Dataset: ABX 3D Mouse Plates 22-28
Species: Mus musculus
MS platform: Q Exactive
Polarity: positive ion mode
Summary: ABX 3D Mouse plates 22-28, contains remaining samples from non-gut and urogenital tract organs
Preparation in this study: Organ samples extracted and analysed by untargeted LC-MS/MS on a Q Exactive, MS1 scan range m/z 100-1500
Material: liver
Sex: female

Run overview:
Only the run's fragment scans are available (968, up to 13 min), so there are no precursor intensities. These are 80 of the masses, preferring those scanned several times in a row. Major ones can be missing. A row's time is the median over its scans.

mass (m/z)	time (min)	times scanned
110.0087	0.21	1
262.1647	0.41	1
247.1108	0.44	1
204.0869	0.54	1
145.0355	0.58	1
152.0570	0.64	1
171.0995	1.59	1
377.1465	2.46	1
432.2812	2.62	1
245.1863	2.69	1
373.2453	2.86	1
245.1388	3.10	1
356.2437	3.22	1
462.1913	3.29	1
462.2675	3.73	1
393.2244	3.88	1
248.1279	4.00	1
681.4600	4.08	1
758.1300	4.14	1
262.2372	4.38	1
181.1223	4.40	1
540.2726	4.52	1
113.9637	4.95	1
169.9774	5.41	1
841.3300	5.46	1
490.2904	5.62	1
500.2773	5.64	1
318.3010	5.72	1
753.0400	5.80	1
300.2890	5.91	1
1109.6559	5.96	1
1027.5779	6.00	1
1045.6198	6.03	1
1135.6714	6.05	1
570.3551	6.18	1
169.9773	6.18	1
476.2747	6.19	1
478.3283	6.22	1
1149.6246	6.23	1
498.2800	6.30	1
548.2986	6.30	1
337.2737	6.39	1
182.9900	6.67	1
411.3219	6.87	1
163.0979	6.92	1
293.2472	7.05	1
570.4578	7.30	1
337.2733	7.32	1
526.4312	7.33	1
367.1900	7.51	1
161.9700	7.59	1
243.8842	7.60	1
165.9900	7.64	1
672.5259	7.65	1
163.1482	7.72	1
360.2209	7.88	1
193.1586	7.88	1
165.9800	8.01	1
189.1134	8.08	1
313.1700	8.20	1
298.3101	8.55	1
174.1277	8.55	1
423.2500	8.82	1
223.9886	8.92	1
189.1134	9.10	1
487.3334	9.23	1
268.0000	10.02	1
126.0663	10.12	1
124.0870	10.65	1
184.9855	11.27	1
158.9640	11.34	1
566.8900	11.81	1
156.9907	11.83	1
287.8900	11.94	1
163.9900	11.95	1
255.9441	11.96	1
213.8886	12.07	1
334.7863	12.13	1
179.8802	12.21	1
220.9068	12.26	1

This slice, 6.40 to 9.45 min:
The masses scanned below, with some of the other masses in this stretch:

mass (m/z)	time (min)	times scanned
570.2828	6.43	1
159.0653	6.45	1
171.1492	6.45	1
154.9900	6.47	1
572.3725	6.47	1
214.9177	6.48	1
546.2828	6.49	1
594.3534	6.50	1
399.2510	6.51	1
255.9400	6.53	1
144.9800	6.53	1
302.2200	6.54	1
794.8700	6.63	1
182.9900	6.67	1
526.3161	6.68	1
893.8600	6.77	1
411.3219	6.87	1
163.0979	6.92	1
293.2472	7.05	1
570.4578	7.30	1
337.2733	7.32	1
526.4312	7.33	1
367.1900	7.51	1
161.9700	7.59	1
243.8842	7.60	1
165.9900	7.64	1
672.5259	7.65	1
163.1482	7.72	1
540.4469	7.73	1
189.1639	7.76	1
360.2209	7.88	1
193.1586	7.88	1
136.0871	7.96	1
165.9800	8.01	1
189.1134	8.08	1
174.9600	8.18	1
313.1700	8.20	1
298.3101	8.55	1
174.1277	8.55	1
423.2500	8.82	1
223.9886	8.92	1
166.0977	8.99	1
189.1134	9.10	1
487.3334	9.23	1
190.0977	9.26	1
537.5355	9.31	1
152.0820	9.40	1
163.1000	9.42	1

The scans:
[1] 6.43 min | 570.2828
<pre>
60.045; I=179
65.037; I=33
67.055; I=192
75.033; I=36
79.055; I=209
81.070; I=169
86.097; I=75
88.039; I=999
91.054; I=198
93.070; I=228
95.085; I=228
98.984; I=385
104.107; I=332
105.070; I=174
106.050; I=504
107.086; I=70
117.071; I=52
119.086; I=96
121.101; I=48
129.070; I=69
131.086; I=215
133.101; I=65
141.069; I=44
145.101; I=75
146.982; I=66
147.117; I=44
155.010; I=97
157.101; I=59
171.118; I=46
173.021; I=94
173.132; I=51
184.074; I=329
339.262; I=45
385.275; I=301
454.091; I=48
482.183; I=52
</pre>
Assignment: Tentatively the lipid LPS 22:6 (C28H44NO9P, [M+H]+). Estimated probability 0.59.
Annotated peaks: 385.275 = C25H37O3+ | 184.074 = C5H15NO4P+ | 173.132 = C13H17+ | 173.021 = C3H10O6P+ | 157.101 = C12H13+ | 155.010 = C3H8O5P+ | 147.117 = C11H15+ | 145.101 = C11H13+ | 141.069 = C11H9+ | 133.101 = C10H13+ | 131.086 = C10H11+ | 129.070 = C10H9+ | 121.101 = C9H13+ | 119.086 = C9H11+ | 117.071 = C9H9+ | 107.086 = C8H11+ | 106.050 = C3H8NO3+ | 105.070 = C8H9+ | 104.107 = C5H14NO+ | 98.984 = H4O4P+ | 95.085 = C7H11+ | 93.070 = C7H9+ | 91.054 = C7H7+ | 88.039 = C3H6NO2+ | 86.097 = C5H12N+ | 81.070 = C6H9+ | 79.055 = C6H7+ | 67.055 = C5H7+ | 60.045 = C2H6NO+

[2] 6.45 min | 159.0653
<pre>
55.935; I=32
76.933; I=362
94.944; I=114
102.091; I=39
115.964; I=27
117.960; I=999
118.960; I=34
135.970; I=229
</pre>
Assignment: Likely inorganic or metal-containing ion. Estimated probability 0.80.

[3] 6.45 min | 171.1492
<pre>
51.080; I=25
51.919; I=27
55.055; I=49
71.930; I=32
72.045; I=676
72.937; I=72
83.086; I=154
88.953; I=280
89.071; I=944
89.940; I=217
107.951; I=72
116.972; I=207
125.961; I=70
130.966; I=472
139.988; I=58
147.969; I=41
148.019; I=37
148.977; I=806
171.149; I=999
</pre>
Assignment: Tentatively 3-Cyclohexyl-1,1-dimethylurea, CN(C)C(=O)NC1CCCCC1 (C9H18N2O, [M+H]+).

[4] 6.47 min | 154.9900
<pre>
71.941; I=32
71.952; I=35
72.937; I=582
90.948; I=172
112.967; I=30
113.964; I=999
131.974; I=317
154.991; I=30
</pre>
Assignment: Likely inorganic or metal-containing ion. Estimated probability 0.80.

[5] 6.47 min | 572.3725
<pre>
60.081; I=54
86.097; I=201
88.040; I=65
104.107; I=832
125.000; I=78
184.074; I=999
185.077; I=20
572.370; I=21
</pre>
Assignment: lysophosphatidylcholine; LPC 22:4; C30H54NO7P; [M+H]+.
Annotated peaks: 572.370 = precursor | 184.074 = C5H15NO4P+ | 125.000 = C2H6O4P+ | 104.107 = C5H14NO+ | 88.040 = C3H6NO2+ | 86.097 = C5H12N+ | 60.081 = C3H10N+

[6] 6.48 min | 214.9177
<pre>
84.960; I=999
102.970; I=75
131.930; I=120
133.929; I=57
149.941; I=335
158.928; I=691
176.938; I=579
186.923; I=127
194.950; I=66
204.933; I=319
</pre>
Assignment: Likely inorganic or metal-containing ion. Estimated probability 0.80.

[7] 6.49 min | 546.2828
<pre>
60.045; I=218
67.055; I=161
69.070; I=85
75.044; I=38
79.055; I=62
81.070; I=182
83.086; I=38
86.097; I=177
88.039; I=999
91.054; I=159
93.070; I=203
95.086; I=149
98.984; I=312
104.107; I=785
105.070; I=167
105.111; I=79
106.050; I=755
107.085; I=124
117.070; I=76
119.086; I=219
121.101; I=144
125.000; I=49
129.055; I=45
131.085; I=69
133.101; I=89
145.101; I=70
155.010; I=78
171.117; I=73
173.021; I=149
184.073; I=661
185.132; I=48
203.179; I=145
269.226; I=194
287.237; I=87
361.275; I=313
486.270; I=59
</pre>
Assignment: Tentatively the lipid LPS 20:4 (C26H44NO9P, [M+H]+). Estimated probability 0.62.
Annotated peaks: 361.275 = C23H37O3+ | 287.237 = C20H31O+ | 269.226 = C20H29+ | 203.179 = C15H23+ | 185.132 = C14H17+ | 184.073 = C5H15NO4P+ | 173.021 = C3H10O6P+ | 171.117 = C13H15+ | 155.010 = C3H8O5P+ | 145.101 = C11H13+ | 133.101 = C10H13+ | 131.085 = C10H11+ | 129.055 = C6H9O3+ | 125.000 = C2H6O4P+ | 121.101 = C9H13+ | 119.086 = C9H11+ | 117.070 = C9H9+ | 107.085 = C8H11+ | 106.050 = C3H8NO3+ | 105.070 = C8H9+ | 104.107 = C5H14NO+ | 98.984 = H4O4P+ | 95.086 = C7H11+ | 93.070 = C7H9+ | 91.054 = C7H7+ | 88.039 = C3H6NO2+ | 86.097 = C5H12N+ | 81.070 = C6H9+ | 79.055 = C6H7+ | 69.070 = C5H9+ | 67.055 = C5H7+ | 60.045 = C2H6NO+

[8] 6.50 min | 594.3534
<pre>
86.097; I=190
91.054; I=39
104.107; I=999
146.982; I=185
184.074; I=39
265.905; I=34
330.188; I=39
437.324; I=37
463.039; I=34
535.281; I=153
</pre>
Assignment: Elutes with scan 5, and the two masses fit one molecule, C30H54NO7P, as [M+H]+ there and [M+Na]+ here. Tentatively the lipid LPC 22:4 (C30H54NO7P, [M+Na]+). Estimated probability 0.62.
Annotated peaks: 535.281 = C27H45NaO7P+ (C3H9N lost) | 146.982 = C2H5NaO4P+ | 104.107 = C5H14NO+ | 86.097 = C5H12N+

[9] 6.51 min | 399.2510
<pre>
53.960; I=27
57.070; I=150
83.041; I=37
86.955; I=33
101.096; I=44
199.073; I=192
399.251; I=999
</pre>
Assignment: Tentatively Tri(butoxyethyl)phosphate, CCCCOCCOP(=O)(OCCOCCCC)OCCOCCCC (C18H39O7P, [M+H]+). Estimated probability 0.62. Likely class: Organic phosphoric acids and derivatives.
Chance of each structure for C18H39O7P [M+H]+: Tri(butoxyethyl)phosphate, CCCCOCCOP(=O)(OCCOCCCC)OCCOCCCC, p=62% | tris[2-(2-methylpropoxy)ethyl] phosphate, CC(C)COCCOP(=O)(OCCOCC(C)C)OCCOCC(C)C, p=7% | tris(2-butan-2-yloxyethyl) phosphate, CCC(C)OCCOP(=O)(OCCOC(C)CC)OCCOC(C)CC, p=5% | none of these, p=26%
Annotated peaks: 399.251 = precursor | 199.073 = C6H16O5P+ | 101.096 = C6H13O+ | 57.070 = C4H9+

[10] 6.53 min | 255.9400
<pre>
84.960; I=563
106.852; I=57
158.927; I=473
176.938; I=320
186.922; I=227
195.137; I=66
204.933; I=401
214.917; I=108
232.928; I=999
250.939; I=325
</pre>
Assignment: Likely inorganic or metal-containing ion. Estimated probability 0.80.

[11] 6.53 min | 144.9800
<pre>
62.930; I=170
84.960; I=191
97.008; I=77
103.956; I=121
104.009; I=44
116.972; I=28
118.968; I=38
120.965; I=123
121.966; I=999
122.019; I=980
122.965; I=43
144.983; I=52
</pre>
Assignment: Likely inorganic or metal-containing ion. Estimated probability 0.80.

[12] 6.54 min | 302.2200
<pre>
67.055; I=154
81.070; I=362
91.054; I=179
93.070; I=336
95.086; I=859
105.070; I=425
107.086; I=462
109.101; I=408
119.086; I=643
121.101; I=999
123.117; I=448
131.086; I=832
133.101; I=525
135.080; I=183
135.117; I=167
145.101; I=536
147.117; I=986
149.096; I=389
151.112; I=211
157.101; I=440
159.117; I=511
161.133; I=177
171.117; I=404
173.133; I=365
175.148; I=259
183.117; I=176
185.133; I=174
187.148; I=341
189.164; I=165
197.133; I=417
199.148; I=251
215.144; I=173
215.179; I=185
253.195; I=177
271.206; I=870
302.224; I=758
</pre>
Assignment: Best ion formula, uncertain: C20H29O2+. The selected precursor is its M+1 isotope peak. Estimated probability 0.52.

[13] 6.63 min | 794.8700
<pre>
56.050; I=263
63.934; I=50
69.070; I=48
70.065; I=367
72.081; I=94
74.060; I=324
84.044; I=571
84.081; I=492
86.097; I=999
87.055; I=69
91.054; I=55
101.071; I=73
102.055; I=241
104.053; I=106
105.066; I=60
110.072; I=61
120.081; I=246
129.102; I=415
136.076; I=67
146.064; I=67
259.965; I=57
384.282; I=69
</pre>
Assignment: Small ions: 136.076 C8H10NO+, 129.102 C6H13N2O+, 120.081 C8H10N+, 110.072 C5H8N3+, 105.066 C3H9N2O2+, 102.055 C4H8NO2+, 101.071 C4H9N2O+, 91.054 C7H7+, 87.055 C3H7N2O+, 86.097 C5H12N+, 84.081 C5H10N+, 84.044 C4H6NO+, 74.060 C3H8NO+, 72.081 C4H10N+, 70.065 C4H8N+, 56.050 C3H6N+.

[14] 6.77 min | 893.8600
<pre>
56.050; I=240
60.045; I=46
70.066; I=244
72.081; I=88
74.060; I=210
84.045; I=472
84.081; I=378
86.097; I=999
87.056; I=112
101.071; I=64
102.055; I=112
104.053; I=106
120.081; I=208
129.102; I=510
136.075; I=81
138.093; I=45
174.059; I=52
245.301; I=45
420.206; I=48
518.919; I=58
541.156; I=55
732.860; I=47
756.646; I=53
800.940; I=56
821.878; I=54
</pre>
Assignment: Small ions: 129.102 C6H13N2O+, 120.081 C8H10N+, 102.055 C4H8NO2+, 101.071 C4H9N2O+, 87.056 C3H7N2O+, 86.097 C5H12N+, 84.081 C5H10N+, 84.045 C4H6NO+, 74.060 C3H8NO+, 72.081 C4H10N+, 70.066 C4H8N+, 56.050 C3H6N+.

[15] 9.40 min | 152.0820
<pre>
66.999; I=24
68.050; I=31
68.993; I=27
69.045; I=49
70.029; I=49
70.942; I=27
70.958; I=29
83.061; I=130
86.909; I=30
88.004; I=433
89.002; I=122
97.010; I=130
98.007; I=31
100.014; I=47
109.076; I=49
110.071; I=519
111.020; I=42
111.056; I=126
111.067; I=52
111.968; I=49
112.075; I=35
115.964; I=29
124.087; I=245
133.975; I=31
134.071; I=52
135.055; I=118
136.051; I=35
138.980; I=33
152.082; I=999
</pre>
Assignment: Best ion formula, uncertain: C7H10N3O+. Estimated probability 0.75.
Chance of each structure for C7H11N3O2 [M+H-H2O]+: 1-Methyl-L-histidine, Cn1cnc(CC(N)C(=O)O)c1, p=21% | 3-amino-4-(1H-imidazol-5-yl)butanoic acid, NC(CC(=O)O)Cc1cnc[nH]1, p=6% | none of these, p=73%
Annotated peaks: 152.082 = precursor | 136.051 = C6H6N3O+ (CH4 lost) | 135.055 = C7H7N2O+ (NH3 lost) | 134.071 = C7H8N3+ (H2O lost) | 124.087 = C6H10N3+ (CO lost) | 112.075 = C6H10NO+ (CN2 lost) | 111.056 = C5H7N2O+ (C2H3N lost) | 110.071 = C5H8N3+ (C2H2O lost) | 109.076 = C6H9N2+ (HNCO lost) | 83.061 = C4H7N2+ (C3H3NO lost) | 70.029 = C3H4NO+ (C4H6N2 lost) | 69.045 = C3H5N2+ (C4H5NO lost) | 68.050 = C4H6N+ (C3H4N2O lost)

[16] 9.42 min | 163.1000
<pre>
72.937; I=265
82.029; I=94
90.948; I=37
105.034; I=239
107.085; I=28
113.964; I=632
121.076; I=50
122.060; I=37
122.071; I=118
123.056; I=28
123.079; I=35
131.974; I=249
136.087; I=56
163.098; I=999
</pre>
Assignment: Small ions: 136.087 C7H10N3+, 122.060 C7H8NO+.

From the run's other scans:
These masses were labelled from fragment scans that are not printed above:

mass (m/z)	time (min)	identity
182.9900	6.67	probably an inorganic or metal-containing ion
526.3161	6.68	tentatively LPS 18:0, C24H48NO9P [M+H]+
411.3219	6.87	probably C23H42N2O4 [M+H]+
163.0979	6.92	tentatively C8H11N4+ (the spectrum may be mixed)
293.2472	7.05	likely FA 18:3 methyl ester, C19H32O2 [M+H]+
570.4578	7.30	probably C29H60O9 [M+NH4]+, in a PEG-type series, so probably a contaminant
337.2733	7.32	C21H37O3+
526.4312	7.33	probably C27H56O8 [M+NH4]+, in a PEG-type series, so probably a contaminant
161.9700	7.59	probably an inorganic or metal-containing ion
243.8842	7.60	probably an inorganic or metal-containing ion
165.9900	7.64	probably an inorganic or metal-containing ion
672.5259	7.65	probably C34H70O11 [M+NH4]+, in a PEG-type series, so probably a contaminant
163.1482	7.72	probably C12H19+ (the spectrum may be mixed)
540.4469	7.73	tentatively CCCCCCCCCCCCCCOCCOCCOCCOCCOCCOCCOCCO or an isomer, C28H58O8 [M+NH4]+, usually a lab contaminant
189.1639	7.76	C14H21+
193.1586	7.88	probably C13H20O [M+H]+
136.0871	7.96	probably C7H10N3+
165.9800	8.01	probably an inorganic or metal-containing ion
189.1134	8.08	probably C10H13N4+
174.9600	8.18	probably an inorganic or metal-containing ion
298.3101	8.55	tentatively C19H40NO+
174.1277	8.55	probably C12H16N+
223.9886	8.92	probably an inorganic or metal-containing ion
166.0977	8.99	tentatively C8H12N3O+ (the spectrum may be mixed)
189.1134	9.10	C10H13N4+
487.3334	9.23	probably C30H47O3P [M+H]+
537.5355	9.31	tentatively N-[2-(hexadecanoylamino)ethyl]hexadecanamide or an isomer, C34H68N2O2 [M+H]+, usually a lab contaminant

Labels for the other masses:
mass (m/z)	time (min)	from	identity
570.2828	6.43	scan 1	tentatively LPS 22:6, C28H44NO9P [M+H]+
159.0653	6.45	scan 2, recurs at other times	probably an inorganic or metal-containing ion (perhaps background, or a peak's tail)
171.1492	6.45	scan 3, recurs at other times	tentatively 3-Cyclohexyl-1,1-dimethylurea, C9H18N2O [M+H]+ (perhaps background, or a peak's tail)
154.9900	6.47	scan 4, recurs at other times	probably an inorganic or metal-containing ion (perhaps background, or a peak's tail)
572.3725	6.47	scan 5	LPC 22:4, C30H54NO7P [M+H]+
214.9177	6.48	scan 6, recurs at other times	probably an inorganic or metal-containing ion (perhaps background, or a peak's tail)
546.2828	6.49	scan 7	tentatively LPS 20:4, C26H44NO9P [M+H]+
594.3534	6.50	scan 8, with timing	probably [M+Na]+ of the molecule that gives 572.3725 (LPC 22:4)
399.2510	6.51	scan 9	tentatively Tri(butoxyethyl)phosphate, C18H39O7P [M+H]+, usually a lab contaminant
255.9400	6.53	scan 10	probably an inorganic or metal-containing ion
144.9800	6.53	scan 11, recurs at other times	probably an inorganic or metal-containing ion (perhaps background, or a peak's tail)
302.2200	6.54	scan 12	perhaps an isotope peak of C20H29O2+
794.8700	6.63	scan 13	unknown
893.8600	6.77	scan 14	unknown
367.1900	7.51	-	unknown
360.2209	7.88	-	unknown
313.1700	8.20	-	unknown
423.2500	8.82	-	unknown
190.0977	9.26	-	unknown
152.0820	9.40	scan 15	tentatively C7H10N3O+
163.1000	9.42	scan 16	unknown

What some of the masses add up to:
- At 6.47 min, 2 masses probably come from one molecule, LPC 22:4 (C30H54NO7P): 572.3725 [M+H]+ and 594.3534 [M+Na]+.